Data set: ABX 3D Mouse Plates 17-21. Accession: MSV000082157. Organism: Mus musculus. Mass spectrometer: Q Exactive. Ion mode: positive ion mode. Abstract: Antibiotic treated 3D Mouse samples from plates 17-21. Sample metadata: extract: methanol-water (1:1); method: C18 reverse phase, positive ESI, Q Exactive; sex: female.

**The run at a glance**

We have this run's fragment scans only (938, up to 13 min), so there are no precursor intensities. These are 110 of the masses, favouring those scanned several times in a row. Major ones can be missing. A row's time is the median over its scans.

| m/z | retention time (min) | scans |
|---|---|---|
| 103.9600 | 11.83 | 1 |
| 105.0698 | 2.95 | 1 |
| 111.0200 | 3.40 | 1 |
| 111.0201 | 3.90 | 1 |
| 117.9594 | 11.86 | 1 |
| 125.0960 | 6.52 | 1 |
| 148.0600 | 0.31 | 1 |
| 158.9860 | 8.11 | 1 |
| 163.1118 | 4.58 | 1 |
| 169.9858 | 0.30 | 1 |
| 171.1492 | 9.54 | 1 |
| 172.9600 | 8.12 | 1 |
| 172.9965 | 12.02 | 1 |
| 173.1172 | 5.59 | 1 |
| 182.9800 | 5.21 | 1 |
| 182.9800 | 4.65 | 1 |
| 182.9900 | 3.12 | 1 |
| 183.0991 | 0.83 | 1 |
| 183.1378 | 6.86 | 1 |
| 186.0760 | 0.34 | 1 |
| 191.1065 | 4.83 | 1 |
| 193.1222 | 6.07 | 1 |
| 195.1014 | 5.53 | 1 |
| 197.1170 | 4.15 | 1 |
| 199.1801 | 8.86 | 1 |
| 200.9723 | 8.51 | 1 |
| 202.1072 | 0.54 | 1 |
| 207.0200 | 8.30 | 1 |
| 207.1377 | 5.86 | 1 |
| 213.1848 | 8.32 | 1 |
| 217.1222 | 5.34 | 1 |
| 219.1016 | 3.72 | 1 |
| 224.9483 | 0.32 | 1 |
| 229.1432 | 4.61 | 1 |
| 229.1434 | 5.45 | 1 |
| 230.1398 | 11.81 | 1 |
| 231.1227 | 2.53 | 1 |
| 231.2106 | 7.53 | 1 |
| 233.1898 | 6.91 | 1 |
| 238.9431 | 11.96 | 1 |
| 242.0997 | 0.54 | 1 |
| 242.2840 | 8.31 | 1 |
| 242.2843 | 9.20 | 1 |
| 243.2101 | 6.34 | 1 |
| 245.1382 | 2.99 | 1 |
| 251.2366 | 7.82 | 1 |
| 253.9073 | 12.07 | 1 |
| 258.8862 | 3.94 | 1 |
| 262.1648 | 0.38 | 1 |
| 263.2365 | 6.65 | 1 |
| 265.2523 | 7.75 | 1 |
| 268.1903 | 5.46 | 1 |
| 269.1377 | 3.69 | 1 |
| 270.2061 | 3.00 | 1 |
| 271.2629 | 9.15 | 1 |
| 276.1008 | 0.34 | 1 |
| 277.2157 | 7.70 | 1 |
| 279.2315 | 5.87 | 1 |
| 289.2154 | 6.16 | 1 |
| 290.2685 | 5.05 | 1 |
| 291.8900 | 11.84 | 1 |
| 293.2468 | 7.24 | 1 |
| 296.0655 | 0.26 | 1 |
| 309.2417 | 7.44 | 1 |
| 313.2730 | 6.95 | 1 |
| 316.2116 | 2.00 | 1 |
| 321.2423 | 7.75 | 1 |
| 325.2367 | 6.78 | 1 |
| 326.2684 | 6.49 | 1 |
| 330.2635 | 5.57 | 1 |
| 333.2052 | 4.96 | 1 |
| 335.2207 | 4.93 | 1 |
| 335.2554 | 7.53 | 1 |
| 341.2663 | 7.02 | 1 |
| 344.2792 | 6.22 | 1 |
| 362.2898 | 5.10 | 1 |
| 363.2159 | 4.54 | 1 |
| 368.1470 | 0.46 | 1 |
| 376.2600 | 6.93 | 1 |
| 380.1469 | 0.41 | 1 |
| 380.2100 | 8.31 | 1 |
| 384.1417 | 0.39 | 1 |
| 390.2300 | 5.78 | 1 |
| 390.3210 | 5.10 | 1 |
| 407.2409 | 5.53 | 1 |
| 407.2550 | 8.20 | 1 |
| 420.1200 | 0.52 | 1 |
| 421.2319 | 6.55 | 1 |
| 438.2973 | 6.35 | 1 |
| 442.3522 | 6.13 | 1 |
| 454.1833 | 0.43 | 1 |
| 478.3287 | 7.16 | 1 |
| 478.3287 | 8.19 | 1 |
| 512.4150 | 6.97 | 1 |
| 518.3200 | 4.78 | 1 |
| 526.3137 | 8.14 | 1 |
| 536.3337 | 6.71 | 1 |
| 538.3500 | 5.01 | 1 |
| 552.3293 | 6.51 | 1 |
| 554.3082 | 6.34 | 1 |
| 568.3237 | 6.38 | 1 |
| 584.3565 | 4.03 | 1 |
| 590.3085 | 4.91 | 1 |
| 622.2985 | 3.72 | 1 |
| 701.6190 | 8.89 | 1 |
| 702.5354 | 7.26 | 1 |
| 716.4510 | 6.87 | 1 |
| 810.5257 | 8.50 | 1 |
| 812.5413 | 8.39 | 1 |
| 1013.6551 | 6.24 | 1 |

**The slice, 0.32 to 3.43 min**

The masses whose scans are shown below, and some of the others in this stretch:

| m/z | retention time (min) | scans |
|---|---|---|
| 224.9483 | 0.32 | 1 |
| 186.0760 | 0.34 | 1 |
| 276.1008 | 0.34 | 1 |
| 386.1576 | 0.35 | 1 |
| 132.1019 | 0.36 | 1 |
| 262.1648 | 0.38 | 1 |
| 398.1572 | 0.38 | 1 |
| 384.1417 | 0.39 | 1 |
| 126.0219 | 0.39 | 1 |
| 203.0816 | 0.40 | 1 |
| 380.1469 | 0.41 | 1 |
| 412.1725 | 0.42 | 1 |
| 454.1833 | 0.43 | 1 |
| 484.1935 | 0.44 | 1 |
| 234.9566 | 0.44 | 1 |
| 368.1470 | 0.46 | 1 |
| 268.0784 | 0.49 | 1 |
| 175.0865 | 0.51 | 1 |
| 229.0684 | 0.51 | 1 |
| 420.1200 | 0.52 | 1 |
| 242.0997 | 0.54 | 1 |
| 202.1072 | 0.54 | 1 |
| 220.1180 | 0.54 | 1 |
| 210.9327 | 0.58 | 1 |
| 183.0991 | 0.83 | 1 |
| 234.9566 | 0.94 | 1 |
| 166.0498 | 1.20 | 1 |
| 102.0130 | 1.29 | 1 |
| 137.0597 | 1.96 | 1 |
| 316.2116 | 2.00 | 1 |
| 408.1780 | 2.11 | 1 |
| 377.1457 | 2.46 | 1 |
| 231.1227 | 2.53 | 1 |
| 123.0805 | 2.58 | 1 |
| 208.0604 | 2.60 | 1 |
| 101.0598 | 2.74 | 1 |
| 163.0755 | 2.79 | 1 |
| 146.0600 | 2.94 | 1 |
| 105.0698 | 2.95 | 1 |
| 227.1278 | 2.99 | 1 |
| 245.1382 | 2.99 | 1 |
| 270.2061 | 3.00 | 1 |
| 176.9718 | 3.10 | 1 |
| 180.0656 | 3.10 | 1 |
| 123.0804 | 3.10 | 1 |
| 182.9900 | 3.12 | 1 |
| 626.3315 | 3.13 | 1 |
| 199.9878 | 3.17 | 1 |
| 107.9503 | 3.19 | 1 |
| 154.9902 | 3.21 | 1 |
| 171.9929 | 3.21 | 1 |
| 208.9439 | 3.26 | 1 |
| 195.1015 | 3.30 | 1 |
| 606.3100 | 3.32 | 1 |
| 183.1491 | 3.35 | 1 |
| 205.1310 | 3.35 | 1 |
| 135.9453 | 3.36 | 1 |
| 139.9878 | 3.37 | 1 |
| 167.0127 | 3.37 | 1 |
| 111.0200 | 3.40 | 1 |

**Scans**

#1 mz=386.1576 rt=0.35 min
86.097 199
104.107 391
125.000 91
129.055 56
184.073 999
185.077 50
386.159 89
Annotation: A weak lead: LPC 6:1;O2, C14H28NO9P, [M+H]+. (p = 0.58).
Fragment ions:
  86.097 = C5H12N+
  104.107 = C5H14NO+
  125.000 = C2H6O4P+
  129.055 = C6H9O3+
  184.073 = C5H15NO4P+
  386.159 = C14H29NO9P+ precursor

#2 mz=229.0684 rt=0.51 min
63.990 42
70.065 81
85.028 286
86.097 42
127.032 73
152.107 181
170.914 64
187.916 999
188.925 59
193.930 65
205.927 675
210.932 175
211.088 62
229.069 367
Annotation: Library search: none. No confident formula. Small ions: 85.028 C4H5O2+, 70.065 C4H8N+.

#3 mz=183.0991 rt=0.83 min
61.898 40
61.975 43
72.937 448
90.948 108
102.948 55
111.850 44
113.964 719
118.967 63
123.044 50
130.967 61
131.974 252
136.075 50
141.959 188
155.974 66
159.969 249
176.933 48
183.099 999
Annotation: Likely inorganic or metal-containing ion. (p = 0.80)

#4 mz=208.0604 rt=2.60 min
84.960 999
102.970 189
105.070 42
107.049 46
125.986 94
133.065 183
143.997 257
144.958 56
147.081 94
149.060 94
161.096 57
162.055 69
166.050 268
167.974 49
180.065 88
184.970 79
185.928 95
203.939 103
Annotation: Likely calcium adduct ion: CaC4H14N3O4+. (p = 0.63)

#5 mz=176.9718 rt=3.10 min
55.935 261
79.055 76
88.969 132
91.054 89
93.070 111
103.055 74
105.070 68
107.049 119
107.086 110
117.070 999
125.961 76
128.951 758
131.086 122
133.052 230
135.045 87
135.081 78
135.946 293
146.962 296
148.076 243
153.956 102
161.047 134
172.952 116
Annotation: Likely iron adduct ion: FeC3H7NO4+. (p = 0.75)

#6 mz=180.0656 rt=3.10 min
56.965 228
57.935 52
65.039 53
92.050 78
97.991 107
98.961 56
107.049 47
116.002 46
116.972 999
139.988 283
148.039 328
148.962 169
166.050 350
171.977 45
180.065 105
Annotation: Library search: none. No confident formula. Losses from the precursor: CH4O to 148.039. Small ions: 92.050 C6H6N+, 65.039 C5H5+.

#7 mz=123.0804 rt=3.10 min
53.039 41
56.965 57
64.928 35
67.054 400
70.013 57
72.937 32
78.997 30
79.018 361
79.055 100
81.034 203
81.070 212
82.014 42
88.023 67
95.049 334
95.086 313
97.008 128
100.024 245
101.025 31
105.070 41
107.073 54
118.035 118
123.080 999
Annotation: Ion C8H11O+, likely [M+H]+ of C8H10O; structure open. (p = 0.83).
Fragment ions:
  53.039 = C4H5+
  67.054 = C5H7+
  79.018 = C5H3O+
  79.055 = C6H7+
  81.034 = C5H5O+
  81.070 = C6H9+
  95.049 = C6H7O+
  95.086 = C7H11+
  105.070 = C8H9+
  123.080 = C8H11O+ precursor

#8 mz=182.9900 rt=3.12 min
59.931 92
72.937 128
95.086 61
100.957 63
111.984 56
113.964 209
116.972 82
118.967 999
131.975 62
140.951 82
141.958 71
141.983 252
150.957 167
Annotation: Likely inorganic or metal-containing ion. (p = 0.80)

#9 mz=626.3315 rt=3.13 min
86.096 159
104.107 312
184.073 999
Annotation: Ion formula probably C28H53NO12P+. This scan alone may not settle the call. (p = 0.78).
Fragment ions:
  86.096 = C5H12N+
  104.107 = C5H14NO+
  184.073 = C5H15NO4P+

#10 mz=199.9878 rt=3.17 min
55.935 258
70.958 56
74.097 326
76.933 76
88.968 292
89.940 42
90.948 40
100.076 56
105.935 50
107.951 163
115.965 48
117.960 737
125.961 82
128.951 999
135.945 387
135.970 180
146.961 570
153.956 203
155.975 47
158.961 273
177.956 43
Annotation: Likely inorganic or metal-containing ion. (p = 0.80)

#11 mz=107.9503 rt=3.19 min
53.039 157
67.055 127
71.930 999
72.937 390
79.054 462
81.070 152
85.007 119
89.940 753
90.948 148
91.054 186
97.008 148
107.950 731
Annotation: Likely iron adduct ion: FeH4O3+. (p = 0.97)

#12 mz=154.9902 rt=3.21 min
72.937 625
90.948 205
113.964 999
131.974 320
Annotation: Likely inorganic or metal-containing ion. (p = 0.80)

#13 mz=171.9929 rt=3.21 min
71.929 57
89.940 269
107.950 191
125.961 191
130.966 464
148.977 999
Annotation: Likely inorganic or metal-containing ion. (p = 0.80)

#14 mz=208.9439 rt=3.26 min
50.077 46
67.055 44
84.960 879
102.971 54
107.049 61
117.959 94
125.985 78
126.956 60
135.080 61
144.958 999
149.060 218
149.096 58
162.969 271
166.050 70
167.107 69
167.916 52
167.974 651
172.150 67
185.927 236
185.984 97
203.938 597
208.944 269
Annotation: Likely inorganic or metal-containing ion. (p = 0.80)

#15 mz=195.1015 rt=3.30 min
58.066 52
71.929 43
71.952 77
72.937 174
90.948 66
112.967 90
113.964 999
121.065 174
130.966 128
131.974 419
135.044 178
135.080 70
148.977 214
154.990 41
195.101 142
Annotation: Ion formula probably C11H15O3+. Much of the strong signal is not assigned to this ion.

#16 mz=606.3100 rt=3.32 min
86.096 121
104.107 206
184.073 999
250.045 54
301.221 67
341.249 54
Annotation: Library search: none. Formula candidates: C32H48NO8S+, score 0.12. Small ions: 104.107 C5H14NO+, 86.096 C5H12N+. Possible markers: 104.107 (choline).

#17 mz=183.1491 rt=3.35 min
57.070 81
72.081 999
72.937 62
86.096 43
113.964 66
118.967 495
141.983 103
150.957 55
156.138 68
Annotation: Ion formula probably C10H19N2O+. (p = 0.85).
Fragment ions:
  57.070 = C4H9+
  72.081 = C4H10N+
  86.096 = C5H12N+
  156.138 = C9H18NO+

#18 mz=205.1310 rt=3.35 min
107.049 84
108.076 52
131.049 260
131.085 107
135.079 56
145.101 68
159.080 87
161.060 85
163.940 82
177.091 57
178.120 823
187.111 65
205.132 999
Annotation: Ion formula probably C10H18N2NaO+. This scan alone may not settle the call. (p = 0.72).
Fragment ions:
  107.049 = C7H7O+
  131.085 = C10H11+
  178.120 = C9H17NNaO+
  205.132 = C10H18N2NaO+ precursor

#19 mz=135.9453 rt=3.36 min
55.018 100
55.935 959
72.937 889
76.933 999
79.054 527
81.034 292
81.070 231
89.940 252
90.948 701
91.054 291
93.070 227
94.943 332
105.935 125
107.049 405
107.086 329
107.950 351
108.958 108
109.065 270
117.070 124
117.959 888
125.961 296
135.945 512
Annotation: Likely inorganic or metal-containing ion. (p = 0.80)

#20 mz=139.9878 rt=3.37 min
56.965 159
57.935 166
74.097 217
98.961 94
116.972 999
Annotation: Likely inorganic or metal-containing ion. (p = 0.80)

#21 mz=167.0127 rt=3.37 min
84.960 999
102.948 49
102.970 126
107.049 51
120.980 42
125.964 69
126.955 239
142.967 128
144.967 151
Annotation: Likely inorganic or metal-containing ion. (p = 0.80)

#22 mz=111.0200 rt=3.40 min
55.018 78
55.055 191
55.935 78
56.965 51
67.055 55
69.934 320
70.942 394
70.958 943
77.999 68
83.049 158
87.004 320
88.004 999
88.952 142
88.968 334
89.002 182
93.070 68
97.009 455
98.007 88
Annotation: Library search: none. No confident formula. Small ions: 55.018 C3H3O+.

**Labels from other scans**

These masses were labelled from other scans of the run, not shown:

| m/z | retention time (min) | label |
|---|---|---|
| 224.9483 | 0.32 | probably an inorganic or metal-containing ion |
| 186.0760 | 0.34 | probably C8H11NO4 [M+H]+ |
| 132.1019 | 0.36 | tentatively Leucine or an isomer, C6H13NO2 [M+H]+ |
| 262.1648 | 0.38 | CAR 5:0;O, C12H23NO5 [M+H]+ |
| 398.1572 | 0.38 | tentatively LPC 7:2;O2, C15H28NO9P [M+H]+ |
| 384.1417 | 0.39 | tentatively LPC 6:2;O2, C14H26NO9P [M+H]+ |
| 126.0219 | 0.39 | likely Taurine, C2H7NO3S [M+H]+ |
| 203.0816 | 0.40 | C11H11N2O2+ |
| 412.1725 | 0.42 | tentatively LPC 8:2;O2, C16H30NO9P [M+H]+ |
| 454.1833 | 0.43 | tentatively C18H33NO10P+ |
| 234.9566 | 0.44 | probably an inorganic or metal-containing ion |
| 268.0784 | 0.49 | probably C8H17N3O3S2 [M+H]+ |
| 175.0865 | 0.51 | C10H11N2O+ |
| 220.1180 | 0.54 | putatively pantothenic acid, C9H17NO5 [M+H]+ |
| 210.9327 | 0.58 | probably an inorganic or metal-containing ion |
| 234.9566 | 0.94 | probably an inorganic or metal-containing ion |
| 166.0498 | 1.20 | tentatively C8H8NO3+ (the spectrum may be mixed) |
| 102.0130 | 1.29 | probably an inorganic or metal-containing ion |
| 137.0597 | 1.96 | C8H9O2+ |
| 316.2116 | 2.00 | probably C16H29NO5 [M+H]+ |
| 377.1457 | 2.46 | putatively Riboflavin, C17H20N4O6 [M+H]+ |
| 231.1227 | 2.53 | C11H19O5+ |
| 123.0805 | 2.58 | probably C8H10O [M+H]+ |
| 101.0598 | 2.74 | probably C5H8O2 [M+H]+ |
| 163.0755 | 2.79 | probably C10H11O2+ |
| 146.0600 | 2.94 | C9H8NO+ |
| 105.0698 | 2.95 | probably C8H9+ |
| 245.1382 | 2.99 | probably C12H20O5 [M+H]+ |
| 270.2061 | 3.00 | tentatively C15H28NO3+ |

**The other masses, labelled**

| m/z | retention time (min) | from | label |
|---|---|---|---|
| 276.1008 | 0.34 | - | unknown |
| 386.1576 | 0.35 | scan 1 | tentatively LPC 6:1;O2, C14H28NO9P [M+H]+ |
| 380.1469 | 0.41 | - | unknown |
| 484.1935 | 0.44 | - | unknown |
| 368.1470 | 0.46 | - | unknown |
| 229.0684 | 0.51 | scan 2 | unknown |
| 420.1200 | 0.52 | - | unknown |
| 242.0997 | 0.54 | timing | probably [M+Na]+ of the molecule that gives 220.1180 (putatively pantothenic acid) |
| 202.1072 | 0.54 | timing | probably [M+H-H2O]+ of the molecule that gives 220.1180 (putatively pantothenic acid) |
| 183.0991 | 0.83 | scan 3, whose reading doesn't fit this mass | unknown |
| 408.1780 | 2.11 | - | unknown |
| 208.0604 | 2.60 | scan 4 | probably a calcium adduct ion |
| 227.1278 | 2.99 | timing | probably [M+H-H2O]+ of the molecule that gives 245.1382 (C12H20O5) |
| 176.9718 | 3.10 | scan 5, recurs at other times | probably an iron adduct ion (perhaps background, or a peak's tail) |
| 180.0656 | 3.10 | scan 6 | unknown |
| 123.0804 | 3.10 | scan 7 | probably C8H10O [M+H]+ |
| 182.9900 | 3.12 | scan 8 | probably an inorganic or metal-containing ion |
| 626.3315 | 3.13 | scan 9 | tentatively C28H53NO12P+ |
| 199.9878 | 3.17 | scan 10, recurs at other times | probably an inorganic or metal-containing ion (perhaps background, or a peak's tail) |
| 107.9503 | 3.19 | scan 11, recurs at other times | probably an iron adduct ion (perhaps background, or a peak's tail) |
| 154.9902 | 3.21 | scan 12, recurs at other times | probably an inorganic or metal-containing ion (perhaps background, or a peak's tail) |
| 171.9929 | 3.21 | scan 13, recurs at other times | probably an inorganic or metal-containing ion (perhaps background, or a peak's tail) |
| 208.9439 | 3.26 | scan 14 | probably an inorganic or metal-containing ion |
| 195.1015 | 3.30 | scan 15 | tentatively C11H15O3+ (the spectrum may be mixed) |
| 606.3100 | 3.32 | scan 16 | unknown |
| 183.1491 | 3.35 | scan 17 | tentatively C10H19N2O+ |
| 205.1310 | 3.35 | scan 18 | tentatively C10H18N2NaO+ |
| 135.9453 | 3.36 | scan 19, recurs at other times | probably an inorganic or metal-containing ion (perhaps background, or a peak's tail) |
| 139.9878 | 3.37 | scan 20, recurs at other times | probably an inorganic or metal-containing ion (perhaps background, or a peak's tail) |
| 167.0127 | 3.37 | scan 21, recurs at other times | probably an inorganic or metal-containing ion (perhaps background, or a peak's tail) |
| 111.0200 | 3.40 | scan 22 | unknown |

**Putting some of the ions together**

- At 0.54 min, 3 masses probably come from one molecule, putatively pantothenic acid (C9H17NO5): 220.1180 [M+H]+, 242.0997 [M+Na]+ and 202.1072 [M+H-H2O]+.
- At 2.99 min, 2 masses probably come from one molecule, C12H20O5: 245.1382 [M+H]+ and 227.1278 [M+H-H2O]+.